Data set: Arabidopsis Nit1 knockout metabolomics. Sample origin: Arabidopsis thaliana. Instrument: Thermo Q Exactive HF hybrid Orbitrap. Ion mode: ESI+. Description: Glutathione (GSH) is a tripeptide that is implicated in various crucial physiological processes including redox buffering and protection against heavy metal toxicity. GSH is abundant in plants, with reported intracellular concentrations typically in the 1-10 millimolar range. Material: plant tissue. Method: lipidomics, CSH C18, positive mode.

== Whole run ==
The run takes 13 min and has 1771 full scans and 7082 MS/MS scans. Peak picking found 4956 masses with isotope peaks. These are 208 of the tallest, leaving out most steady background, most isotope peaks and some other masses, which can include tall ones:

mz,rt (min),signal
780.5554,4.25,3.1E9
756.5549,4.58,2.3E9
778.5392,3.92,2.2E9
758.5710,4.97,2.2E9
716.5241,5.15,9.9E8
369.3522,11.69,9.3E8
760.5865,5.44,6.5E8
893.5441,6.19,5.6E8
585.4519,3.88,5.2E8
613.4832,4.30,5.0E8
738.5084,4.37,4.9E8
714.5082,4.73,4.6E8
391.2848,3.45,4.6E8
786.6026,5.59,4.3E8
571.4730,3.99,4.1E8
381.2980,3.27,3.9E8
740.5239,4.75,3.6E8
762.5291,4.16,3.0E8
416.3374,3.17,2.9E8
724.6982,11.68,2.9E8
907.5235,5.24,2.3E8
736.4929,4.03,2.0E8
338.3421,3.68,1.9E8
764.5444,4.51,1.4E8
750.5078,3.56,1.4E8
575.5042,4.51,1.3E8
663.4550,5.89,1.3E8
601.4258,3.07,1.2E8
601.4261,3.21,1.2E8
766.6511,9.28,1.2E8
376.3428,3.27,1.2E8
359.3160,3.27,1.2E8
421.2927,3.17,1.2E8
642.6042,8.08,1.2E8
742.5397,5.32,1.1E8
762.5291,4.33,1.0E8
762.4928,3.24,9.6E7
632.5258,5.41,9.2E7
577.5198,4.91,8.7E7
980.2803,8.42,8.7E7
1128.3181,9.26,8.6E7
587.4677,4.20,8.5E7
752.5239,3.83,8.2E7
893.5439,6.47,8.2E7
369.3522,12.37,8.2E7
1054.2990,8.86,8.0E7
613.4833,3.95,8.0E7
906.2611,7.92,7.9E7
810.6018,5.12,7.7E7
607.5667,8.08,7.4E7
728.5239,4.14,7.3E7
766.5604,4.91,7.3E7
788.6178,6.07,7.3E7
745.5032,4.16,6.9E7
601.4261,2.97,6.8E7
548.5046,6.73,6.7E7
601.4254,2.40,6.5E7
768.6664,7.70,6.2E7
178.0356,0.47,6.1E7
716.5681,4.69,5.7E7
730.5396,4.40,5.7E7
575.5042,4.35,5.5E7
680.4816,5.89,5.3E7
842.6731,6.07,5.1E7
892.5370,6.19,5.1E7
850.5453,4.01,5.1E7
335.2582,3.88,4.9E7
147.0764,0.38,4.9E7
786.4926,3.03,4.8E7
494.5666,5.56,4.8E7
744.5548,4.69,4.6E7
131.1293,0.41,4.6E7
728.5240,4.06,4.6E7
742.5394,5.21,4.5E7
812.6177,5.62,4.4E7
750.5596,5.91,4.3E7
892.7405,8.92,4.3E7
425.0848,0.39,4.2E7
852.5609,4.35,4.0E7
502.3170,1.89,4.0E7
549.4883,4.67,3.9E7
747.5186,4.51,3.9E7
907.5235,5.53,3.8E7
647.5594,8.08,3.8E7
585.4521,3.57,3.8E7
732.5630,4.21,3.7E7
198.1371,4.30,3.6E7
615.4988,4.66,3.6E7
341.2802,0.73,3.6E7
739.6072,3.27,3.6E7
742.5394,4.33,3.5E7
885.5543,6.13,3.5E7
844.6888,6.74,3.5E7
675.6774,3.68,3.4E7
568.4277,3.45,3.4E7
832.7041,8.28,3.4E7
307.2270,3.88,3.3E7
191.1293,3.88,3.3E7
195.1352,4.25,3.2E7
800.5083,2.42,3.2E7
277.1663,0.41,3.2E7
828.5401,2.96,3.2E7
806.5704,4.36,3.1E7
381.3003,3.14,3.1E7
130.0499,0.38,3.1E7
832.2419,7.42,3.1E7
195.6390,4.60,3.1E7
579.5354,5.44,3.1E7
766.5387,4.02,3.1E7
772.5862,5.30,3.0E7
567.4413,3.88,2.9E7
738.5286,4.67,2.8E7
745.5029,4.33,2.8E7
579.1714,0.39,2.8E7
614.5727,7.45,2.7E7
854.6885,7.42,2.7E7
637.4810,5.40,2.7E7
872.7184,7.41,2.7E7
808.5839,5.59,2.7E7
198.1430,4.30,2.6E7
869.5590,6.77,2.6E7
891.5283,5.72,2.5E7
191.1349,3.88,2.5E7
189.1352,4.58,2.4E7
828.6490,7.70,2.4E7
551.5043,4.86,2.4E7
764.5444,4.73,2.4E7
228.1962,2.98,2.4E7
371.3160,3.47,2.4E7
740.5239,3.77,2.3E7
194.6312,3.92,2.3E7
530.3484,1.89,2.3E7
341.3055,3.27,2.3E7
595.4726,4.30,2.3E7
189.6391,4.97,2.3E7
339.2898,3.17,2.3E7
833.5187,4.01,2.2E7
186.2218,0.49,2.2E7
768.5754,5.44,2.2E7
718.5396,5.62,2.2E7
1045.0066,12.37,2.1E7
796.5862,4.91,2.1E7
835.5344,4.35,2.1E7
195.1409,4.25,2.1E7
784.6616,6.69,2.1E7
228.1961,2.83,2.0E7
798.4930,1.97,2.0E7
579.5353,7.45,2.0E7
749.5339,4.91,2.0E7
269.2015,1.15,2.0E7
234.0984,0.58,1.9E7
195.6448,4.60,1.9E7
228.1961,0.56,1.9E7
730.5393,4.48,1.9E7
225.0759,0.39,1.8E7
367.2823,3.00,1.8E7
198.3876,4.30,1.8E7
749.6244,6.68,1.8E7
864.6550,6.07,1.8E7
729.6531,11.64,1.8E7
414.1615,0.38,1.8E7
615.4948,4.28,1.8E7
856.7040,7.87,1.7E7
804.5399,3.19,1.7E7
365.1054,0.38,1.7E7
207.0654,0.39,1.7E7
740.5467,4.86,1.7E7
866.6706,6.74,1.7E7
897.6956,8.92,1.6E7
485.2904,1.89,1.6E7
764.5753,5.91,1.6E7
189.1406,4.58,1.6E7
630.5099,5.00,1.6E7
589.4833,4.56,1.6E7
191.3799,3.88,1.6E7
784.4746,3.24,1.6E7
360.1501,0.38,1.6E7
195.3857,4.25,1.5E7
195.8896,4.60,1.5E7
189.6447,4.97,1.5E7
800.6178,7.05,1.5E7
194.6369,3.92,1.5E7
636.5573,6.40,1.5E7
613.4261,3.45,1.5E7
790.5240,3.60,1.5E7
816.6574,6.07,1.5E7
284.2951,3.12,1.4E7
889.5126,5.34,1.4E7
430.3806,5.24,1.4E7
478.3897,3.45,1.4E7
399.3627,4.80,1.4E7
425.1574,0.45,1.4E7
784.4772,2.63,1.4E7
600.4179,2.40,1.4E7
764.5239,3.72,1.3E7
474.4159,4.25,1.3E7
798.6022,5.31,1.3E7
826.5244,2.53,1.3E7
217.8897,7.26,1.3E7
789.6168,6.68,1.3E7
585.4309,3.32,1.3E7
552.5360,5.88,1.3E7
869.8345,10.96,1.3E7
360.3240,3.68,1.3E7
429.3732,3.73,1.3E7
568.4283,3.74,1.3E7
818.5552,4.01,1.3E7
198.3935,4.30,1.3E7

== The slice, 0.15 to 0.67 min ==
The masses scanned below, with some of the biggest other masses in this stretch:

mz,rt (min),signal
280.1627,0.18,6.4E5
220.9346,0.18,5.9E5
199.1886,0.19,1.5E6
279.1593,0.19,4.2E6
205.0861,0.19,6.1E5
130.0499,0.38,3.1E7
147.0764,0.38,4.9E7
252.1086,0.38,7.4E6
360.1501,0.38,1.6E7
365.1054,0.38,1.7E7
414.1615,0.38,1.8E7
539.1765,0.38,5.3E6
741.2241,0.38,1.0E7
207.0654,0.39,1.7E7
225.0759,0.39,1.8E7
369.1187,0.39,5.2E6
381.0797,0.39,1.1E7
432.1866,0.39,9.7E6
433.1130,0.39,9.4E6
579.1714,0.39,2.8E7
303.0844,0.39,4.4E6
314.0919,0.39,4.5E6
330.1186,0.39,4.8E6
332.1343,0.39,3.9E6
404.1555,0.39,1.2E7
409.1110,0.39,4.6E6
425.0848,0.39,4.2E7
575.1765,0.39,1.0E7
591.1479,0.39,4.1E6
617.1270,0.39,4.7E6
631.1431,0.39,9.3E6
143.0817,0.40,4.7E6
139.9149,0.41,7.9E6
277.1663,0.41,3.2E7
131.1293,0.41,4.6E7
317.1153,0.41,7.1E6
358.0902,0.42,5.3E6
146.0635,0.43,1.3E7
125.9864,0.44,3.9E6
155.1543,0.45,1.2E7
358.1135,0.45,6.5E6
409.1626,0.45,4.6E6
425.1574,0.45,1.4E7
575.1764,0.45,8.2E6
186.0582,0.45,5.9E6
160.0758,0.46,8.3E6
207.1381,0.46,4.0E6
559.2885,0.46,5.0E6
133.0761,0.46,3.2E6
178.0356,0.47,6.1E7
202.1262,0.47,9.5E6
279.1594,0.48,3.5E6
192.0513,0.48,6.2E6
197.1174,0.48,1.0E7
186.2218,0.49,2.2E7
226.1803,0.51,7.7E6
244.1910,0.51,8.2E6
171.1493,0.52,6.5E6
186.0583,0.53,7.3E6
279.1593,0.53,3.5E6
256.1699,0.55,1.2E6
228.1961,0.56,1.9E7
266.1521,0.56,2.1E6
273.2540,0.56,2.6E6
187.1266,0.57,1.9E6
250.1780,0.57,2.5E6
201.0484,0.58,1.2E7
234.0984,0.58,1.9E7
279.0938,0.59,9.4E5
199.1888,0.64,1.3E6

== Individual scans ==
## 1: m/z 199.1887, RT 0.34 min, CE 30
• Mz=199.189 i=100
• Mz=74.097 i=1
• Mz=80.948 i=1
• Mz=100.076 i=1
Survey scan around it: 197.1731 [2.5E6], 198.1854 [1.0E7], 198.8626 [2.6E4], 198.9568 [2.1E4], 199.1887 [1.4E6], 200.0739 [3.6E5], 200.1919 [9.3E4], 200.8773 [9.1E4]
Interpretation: Tentative composition C12H24NO+. The selected precursor is its M+1 isotope peak. Estimated probability 0.82.

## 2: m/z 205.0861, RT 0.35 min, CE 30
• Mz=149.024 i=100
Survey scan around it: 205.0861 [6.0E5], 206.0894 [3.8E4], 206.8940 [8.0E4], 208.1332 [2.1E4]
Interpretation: Tentative composition C12H13O3+. May be an in-source fragment. Estimated probability 0.87.
Fragment ions: 149.024 C8H5O3+ loss of C4H8

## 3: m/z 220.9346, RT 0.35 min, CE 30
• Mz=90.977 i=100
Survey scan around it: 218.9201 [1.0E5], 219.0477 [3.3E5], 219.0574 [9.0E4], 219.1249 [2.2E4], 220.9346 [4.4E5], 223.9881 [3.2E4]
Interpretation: Likely inorganic or metal-containing ion. Estimated probability 0.65.

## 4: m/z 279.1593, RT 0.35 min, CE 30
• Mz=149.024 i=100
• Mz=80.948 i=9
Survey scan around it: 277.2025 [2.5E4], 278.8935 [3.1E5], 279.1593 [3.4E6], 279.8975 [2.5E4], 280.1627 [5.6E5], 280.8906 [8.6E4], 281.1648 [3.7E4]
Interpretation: Likely formula C16H22O4 ([M+H]+, ion C16H23O4+). Estimated probability 0.77. Likely class: Benzene and substituted derivatives.
Candidates for C16H22O4 [M+H]+, with the chance of each: Dibutyl phthalate, CCCCOC(=O)c1ccccc1C(=O)OCCCC, p=0.41; Diisobutyl phthalate, CC(C)COC(=O)c1ccccc1C(=O)OCC(C)C, p=0.05; Octyl hydrogen phthalate, CCCCCCCCOC(=O)c1ccccc1C(=O)O, p=0.04; not listed, p=0.50
Fragment ions: 149.024 C8H5O3+

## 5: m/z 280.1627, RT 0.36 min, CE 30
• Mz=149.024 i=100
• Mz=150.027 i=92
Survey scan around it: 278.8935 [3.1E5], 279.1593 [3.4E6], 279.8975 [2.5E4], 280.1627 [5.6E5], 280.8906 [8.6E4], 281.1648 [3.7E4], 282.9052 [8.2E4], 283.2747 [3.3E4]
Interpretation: Likely formula C16H22O4 ([M+H]+, ion C16H23O4+). Estimated probability 0.71. Likely class: Benzene and substituted derivatives. The selected precursor is its M+1 isotope peak.

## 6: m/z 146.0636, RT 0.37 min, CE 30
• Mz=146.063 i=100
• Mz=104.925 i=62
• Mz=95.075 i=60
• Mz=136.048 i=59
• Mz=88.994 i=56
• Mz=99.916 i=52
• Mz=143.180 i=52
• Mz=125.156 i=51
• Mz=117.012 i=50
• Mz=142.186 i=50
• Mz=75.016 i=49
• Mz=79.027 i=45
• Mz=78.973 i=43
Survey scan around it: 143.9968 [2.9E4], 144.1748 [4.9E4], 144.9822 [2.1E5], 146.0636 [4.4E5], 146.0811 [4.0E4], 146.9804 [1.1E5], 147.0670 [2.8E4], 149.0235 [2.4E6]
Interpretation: Ion formula C6H12NOS+; adduct and structure open. A better scan would help confirm this. Some main peaks are unassigned, so the spectrum may be mixed.

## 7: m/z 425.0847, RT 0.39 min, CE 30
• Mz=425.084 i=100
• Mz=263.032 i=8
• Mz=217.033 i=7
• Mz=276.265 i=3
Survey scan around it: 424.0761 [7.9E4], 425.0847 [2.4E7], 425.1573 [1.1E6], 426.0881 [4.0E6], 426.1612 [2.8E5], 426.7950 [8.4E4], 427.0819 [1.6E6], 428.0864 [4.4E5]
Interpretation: Ion formula C17H22KO10+; adduct and structure open. Another ion of the same compound would help confirm this.

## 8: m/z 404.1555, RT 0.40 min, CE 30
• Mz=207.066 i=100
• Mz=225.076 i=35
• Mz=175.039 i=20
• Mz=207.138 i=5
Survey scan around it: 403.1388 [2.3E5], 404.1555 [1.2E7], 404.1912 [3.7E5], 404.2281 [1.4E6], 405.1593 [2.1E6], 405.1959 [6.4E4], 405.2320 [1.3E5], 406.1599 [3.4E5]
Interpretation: Comes out with scan 7, and the two masses fit one molecule, C17H22O10, as [M+K]+ there and [M+NH4]+ here. That would make the ion C17H26NO10+.
Candidates for C17H22O10 [M+NH4]+, with the chance of each: Sinapic acid O-glucoside, COc1cc(C=CC(=O)O)cc(OC)c1OC1OC(CO)C(O)C(O)C1O, p=0.44; Sinapoylhexoside, COc1cc(C=CC(=O)OC2OC(CO)C(O)C(O)C2O)cc(OC)c1O, p=0.40; not listed, p=0.16
Fragment ions: 225.076 C11H13O5+; 207.138 C13H19O2+; 207.066 C11H11O4+; 175.039 C10H7O3+

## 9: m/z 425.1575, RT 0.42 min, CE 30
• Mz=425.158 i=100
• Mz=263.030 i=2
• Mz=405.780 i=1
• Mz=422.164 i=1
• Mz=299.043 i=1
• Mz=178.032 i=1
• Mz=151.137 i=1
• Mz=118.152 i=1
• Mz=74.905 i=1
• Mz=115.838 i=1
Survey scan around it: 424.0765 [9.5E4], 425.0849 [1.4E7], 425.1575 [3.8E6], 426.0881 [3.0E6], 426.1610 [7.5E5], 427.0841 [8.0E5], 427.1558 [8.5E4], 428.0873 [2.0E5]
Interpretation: Tentative composition C22H26NaO7+. A better scan would help confirm this. The spectrum may be mixed.

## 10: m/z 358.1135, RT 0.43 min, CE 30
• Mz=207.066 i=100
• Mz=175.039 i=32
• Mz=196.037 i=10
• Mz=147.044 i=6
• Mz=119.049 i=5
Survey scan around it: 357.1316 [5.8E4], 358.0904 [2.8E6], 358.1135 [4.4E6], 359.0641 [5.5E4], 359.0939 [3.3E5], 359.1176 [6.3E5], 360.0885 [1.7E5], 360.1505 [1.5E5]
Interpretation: Ion formula C15H20NO9+; adduct and structure open. Estimated probability 0.99. Likely class: Cinnamic acids and derivatives.
Fragment ions: 207.066 C11H11O4+; 175.039 C10H7O3+; 147.044 C9H7O2+; 119.049 C8H7O+

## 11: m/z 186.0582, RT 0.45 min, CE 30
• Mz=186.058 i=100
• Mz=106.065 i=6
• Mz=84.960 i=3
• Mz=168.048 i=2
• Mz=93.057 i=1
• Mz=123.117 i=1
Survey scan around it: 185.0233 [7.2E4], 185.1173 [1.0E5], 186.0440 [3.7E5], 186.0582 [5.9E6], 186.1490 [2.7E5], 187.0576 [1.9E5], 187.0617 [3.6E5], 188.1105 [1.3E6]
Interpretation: Tentative composition C8H12NO2S+. Estimated probability 0.62.
Fragment ions: 186.058 C8H12NO2S+ precursor; 168.048 C8H10NOS+ loss of H2O; 106.065 C7H8N+ loss of CH4O2S; 93.057 C6H7N+•

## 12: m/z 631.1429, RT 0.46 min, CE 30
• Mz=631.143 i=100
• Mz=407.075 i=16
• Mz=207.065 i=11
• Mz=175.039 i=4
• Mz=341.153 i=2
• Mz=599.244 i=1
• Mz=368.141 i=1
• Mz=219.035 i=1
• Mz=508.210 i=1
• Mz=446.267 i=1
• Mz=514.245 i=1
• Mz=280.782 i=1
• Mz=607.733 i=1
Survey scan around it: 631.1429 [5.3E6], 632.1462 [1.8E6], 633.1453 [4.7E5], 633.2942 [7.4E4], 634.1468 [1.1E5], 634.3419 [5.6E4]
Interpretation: [M+K]+ of C28H32O14; probably Disinapoyl Hexoside, COc1cc(C=CC(=O)OC2OC(CO)C(O)C(O)C2OC(=O)C=Cc2cc(OC)c(O)c(OC)c2)cc(OC)c1O or a near isomer. Estimated probability 0.83. Likely class: Cinnamic acids and derivatives.
Candidates for C28H32O14 [M+K]+, with the chance of each: Disinapoyl Hexoside, COc1cc(C=CC(=O)OC2OC(CO)C(O)C(O)C2OC(=O)C=Cc2cc(OC)c(O)c(OC)c2)cc(OC)c1O, p=0.49; COc1cc(C=CC(=O)OC2OC(CO)C(O)C(OC(=O)C=Cc3cc(OC)c(O)c(OC)c3)C2O)cc(OC)c1O, p=0.09; COc1cc(C=CC(=O)OCC2OC(OC(=O)C=Cc3cc(OC)c(O)c(OC)c3)C(O)C(O)C2O)cc(OC)c1O, p=0.04; not listed, p=0.38
Fragment ions: 631.143 C28H32KO14+ precursor; 407.075 C17H20KO9+; 341.153 C19H26KO3+; 207.065 C11H11O4+; 175.039 C10H7O3+

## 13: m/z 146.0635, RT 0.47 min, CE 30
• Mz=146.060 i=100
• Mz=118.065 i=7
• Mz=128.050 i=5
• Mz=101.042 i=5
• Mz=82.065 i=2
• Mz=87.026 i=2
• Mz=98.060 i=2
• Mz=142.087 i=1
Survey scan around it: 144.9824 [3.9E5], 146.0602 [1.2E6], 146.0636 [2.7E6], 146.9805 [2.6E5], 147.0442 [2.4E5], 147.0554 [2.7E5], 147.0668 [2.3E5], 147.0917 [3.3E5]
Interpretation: Mass differences fit CH3NO to 101.042, CH4S to 98.060. Fragments with one fitting formula: 98.060 C5H8NO+, 82.065 C5H8N+.

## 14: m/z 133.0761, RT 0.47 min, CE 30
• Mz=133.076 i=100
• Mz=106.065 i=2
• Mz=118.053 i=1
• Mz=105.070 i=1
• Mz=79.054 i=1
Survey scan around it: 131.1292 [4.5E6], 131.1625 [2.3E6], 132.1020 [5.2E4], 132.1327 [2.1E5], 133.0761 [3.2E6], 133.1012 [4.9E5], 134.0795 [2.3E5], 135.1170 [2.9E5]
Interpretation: Likely formula C8H8N2 ([M+H]+, ion C8H9N2+). Estimated probability 0.98.
Candidates for C8H8N2 [M+H]+, with the chance of each: 5-Methylbenzimidazole, Cc1ccc2nc[nH]c2c1, p=0.41; 6-methyl-3aH-benzimidazole, CC1=CC2=NC=NC2C=C1, p=0.04; not listed, p=0.55
Fragment ions: 133.076 C8H9N2+ precursor; 118.053 C7H6N2+•; 106.065 C7H8N+ loss of HCN; 79.054 C6H7+ loss of C2H2N2

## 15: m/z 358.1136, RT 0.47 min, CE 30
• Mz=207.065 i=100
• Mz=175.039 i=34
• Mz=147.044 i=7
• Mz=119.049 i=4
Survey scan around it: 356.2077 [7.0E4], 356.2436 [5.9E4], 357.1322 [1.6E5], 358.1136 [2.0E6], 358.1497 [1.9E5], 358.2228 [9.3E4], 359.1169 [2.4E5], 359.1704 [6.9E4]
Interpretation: Tentatively Sinapoyl malate, COc1cc(C=CC(=O)OC(CC(=O)O)C(=O)O)cc(OC)c1O (C15H16O9, [M+NH4]+). Estimated probability 0.55. Likely class: Cinnamic acids and derivatives.
Candidates for C15H16O9 [M+NH4]+, with the chance of each: Sinapoyl malate, COc1cc(C=CC(=O)OC(CC(=O)O)C(=O)O)cc(OC)c1O, p=0.55; not listed, p=0.45
Fragment ions: 207.065 C11H11O4+; 175.039 C10H7O3+; 147.044 C9H7O2+; 119.049 C8H7O+

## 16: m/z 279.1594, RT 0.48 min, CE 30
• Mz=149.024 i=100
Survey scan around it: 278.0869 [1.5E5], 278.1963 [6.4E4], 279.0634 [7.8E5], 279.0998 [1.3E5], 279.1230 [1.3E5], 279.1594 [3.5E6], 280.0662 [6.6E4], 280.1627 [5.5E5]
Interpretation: [M+H]+ of C16H22O4; a weak lead is Dibutyl phthalate, CCCCOC(=O)c1ccccc1C(=O)OCCCC or something close to it. Estimated probability 0.52. Likely class: Benzene and substituted derivatives.
Candidates for C16H22O4 [M+H]+, with the chance of each: Dibutyl phthalate, CCCCOC(=O)c1ccccc1C(=O)OCCCC, p=0.47; Diisobutyl phthalate, CC(C)COC(=O)c1ccccc1C(=O)OCC(C)C, p=0.06; Octyl hydrogen phthalate, CCCCCCCCOC(=O)c1ccccc1C(=O)O, p=0.05; not listed, p=0.42
Fragment ions: 149.024 C8H5O3+

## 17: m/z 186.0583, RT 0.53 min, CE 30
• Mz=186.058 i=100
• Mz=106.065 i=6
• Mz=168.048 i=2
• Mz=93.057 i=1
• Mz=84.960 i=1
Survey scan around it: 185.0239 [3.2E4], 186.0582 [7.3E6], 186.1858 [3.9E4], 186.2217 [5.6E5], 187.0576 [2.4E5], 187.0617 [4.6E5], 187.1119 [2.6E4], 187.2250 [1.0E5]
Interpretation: Tentative composition C8H12NO2S+. Estimated probability 0.62.
Fragment ions: 186.058 C8H12NO2S+ precursor; 168.048 C8H10NOS+ loss of H2O; 106.065 C7H8N+ loss of CH4O2S; 93.057 C6H7N+•

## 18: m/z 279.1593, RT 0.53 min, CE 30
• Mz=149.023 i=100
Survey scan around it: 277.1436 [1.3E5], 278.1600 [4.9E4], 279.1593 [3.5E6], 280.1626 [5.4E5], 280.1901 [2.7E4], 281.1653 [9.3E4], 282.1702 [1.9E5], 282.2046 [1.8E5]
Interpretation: [M+H]+ of C16H22O4; a weak lead is Dibutyl phthalate, CCCCOC(=O)c1ccccc1C(=O)OCCCC or something close to it. Estimated probability 0.61. Likely class: Benzene and substituted derivatives.
Candidates for C16H22O4 [M+H]+, with the chance of each: Dibutyl phthalate, CCCCOC(=O)c1ccccc1C(=O)OCCCC, p=0.48; Diisobutyl phthalate, CC(C)COC(=O)c1ccccc1C(=O)OCC(C)C, p=0.06; Octyl hydrogen phthalate, CCCCCCCCOC(=O)c1ccccc1C(=O)O, p=0.06; not listed, p=0.40
Fragment ions: 149.023 C8H5O3+

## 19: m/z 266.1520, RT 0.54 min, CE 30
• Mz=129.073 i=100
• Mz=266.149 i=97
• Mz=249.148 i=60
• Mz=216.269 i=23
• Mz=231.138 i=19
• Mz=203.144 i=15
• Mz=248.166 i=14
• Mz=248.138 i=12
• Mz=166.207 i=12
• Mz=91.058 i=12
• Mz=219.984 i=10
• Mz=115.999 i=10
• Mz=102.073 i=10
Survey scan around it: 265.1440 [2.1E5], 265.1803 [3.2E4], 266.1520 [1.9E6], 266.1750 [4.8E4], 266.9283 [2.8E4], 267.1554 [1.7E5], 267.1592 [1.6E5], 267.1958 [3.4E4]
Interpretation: Likely siloxane background ion. A better scan would help confirm this. Estimated probability 0.93.

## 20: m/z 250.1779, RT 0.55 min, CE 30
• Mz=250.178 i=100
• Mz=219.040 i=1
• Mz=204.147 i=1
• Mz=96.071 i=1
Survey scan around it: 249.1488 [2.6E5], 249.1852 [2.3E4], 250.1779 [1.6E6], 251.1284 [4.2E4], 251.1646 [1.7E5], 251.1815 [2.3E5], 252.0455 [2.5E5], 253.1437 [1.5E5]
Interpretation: Ion formula C13H25NNaO2+; adduct and structure open. Another ion of the same compound would help confirm this.

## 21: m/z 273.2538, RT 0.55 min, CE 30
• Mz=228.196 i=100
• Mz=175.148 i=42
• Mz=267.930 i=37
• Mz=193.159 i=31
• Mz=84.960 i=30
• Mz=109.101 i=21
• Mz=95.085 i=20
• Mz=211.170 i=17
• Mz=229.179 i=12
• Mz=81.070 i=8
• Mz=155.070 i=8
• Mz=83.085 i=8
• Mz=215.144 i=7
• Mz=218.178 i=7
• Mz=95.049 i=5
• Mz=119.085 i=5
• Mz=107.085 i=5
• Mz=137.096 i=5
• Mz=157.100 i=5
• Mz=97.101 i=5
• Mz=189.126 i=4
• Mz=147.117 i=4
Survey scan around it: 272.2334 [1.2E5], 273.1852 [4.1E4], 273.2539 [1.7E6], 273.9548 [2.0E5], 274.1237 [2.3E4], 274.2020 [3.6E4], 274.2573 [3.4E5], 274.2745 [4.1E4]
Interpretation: Tentative composition C15H33N2O2+. Another ion of the same compound would help confirm this.

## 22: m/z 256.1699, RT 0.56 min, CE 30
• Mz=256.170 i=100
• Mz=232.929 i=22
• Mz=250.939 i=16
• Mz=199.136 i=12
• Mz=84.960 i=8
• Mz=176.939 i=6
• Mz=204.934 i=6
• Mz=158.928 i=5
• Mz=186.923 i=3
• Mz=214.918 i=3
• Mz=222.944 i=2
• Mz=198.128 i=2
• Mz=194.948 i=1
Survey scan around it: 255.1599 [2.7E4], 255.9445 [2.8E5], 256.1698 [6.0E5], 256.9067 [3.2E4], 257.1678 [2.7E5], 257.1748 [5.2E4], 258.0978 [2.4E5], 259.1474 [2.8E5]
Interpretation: Ion formula C17H22NO+; adduct and structure open. A better scan would help confirm this.

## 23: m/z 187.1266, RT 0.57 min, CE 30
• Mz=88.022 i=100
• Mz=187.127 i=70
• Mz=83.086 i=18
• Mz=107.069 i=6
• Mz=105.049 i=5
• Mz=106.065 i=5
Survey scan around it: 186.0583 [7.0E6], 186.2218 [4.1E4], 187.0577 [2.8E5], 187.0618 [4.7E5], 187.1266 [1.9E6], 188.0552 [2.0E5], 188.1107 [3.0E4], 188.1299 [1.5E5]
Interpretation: [M+H]+ of C9H18N2S, probably 3-cyclohexyl-1,1-dimethylthiourea, CN(C)C(=S)NC1CCCCC1. Estimated probability 0.75.
Candidates for C9H18N2S [M+H]+, with the chance of each: 3-cyclohexyl-1,1-dimethylthiourea, CN(C)C(=S)NC1CCCCC1, p=0.75; not listed, p=0.25
Fragment ions: 187.127 C9H19N2S+ precursor; 105.049 C3H9N2S+ loss of C6H10; 88.022 C3H6NS+ loss of C6H13N; 83.086 C6H11+ (*C1CCCCC1)

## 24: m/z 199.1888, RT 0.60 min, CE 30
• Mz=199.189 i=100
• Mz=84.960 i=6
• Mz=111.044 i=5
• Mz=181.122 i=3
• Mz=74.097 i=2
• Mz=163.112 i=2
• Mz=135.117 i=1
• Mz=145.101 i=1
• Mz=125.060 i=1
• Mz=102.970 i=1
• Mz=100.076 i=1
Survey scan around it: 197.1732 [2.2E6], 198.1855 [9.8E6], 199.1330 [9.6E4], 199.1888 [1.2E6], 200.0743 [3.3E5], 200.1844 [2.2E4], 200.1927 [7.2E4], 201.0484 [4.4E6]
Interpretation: Ion formula C12H24NO+; adduct and structure open. The selected precursor is its M+1 isotope peak.

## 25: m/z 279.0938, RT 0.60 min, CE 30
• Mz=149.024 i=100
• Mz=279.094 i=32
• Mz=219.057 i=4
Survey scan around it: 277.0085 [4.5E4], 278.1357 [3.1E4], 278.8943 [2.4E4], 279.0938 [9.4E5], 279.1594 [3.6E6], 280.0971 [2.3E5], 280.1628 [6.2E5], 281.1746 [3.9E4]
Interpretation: Ion formula C18H16OP+; adduct and structure open. Some main peaks are unassigned, so the spectrum may be mixed. The spectrum may be mixed.

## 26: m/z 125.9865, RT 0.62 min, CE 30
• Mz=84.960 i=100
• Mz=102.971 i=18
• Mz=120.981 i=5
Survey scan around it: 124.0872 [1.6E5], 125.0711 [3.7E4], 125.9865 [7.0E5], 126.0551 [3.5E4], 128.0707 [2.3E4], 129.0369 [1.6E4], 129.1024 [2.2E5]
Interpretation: Likely calcium adduct ion: CaC3H4NO2+. Estimated probability 0.65.

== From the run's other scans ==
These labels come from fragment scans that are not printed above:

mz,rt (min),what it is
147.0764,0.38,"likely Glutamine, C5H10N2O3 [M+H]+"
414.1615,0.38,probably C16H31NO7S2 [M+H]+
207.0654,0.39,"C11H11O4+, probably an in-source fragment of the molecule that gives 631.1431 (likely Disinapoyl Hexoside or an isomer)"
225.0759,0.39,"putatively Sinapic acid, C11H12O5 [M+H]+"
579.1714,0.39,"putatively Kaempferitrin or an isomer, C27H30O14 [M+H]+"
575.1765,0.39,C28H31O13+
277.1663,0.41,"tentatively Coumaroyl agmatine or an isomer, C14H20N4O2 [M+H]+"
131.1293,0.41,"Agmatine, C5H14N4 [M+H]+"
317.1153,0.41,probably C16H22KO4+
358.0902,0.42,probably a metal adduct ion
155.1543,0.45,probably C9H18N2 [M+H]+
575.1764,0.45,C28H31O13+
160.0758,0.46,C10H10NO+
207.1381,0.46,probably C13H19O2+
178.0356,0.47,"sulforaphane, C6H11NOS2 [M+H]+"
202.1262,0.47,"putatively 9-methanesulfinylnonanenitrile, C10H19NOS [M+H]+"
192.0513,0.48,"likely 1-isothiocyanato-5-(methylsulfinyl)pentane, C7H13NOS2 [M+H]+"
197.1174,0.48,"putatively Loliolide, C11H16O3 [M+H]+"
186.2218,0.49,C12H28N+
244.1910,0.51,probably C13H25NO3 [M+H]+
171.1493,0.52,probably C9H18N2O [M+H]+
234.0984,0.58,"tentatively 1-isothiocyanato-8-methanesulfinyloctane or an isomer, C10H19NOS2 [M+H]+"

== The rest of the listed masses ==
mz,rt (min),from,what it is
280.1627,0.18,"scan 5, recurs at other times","perhaps an isotope peak of C16H23O4+ (perhaps background, or a peak's tail)"
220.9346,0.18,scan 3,probably an inorganic or metal-containing ion
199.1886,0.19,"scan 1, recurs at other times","perhaps an isotope peak of C12H24NO+ (perhaps background, or a peak's tail)"
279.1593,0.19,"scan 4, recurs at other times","probably C16H22O4 [M+H]+ (perhaps background, or a peak's tail)"
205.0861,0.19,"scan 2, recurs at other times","tentatively C12H13O3+ (perhaps background, or a peak's tail)"
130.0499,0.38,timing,probably [M+H-NH3]+ of the molecule that gives 147.0764 (likely Glutamine)
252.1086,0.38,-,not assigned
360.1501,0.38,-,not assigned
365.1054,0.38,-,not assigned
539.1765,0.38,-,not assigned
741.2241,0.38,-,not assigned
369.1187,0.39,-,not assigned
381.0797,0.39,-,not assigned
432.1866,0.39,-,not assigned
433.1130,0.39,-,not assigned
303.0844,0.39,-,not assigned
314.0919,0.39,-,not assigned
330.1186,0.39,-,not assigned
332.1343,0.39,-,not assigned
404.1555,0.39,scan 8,probably C17H22O10 [M+NH4]+
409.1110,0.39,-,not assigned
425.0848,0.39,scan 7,probably C17H22KO10+
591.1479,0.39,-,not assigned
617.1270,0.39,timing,probably [M+K]+ of the molecule that gives 579.1714 (putatively Kaempferitrin or an isomer)
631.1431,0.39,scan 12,"likely Disinapoyl Hexoside or an isomer, C28H32O14 [M+K]+"
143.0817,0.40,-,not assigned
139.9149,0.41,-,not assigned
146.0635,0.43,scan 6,probably C6H12NOS+ (the spectrum may be mixed)
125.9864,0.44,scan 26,probably a calcium adduct ion
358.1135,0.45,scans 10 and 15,"tentatively Sinapoyl malate, C15H16O9 [M+NH4]+"
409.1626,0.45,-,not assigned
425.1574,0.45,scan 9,tentatively C22H26NaO7+ (the spectrum may be mixed)
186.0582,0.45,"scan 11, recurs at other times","tentatively C8H12NO2S+ (perhaps background, or a peak's tail)"
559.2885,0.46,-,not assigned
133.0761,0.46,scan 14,probably C8H8N2 [M+H]+
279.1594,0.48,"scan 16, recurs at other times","tentatively Dibutyl phthalate or an isomer, C16H22O4 [M+H]+, usually a lab contaminant (perhaps background, or a peak's tail)"
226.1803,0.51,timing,probably [M+H-H2O]+ of the molecule that gives 244.1910 (C13H25NO3)
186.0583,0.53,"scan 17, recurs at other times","tentatively C8H12NO2S+ (perhaps background, or a peak's tail)"
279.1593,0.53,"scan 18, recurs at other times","tentatively Dibutyl phthalate or an isomer, C16H22O4 [M+H]+, usually a lab contaminant (perhaps background, or a peak's tail)"
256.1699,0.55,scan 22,probably C17H22NO+
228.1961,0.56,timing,probably [M+H]+ of the molecule that gives 250.1780 (C13H25NO2)
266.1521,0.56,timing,probably [M+K]+ of the molecule that gives 250.1780 (C13H25NO2)
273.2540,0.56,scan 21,tentatively C15H33N2O2+
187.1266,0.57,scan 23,"likely 3-cyclohexyl-1,1-dimethylthiourea, C9H18N2S [M+H]+"
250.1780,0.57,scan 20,"probably C13H25NNaO2+, which with 228.1961 and 266.1521 fits [M+Na]+ of C13H25NO2"
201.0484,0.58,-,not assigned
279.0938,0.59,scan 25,probably C18H16OP+ (the spectrum may be mixed)
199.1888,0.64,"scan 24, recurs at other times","perhaps an isotope peak of C12H24NO+ (perhaps background, or a peak's tail)"

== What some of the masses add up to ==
- At 0.38 min, 2 masses probably come from one molecule, likely Glutamine (C5H10N2O3): 147.0764 [M+H]+ and 130.0499 [M+H-NH3]+.
- At 0.39 min, 2 masses probably come from one molecule, putatively Kaempferitrin or an isomer (C27H30O14): 579.1714 [M+H]+ and 617.1270 [M+K]+.
- At 0.39 min, 2 masses probably come from one molecule, likely Disinapoyl Hexoside or an isomer (C28H32O14): 631.1431 [M+K]+ and 207.0654 fragment.
- At 0.51 min, 2 masses probably come from one molecule, C13H25NO3: 244.1910 [M+H]+ and 226.1803 [M+H-H2O]+.
- At 0.57 min, 3 masses probably come from one molecule, C13H25NO2: 250.1780 [M+Na]+, 228.1961 [M+H]+ and 266.1521 [M+K]+.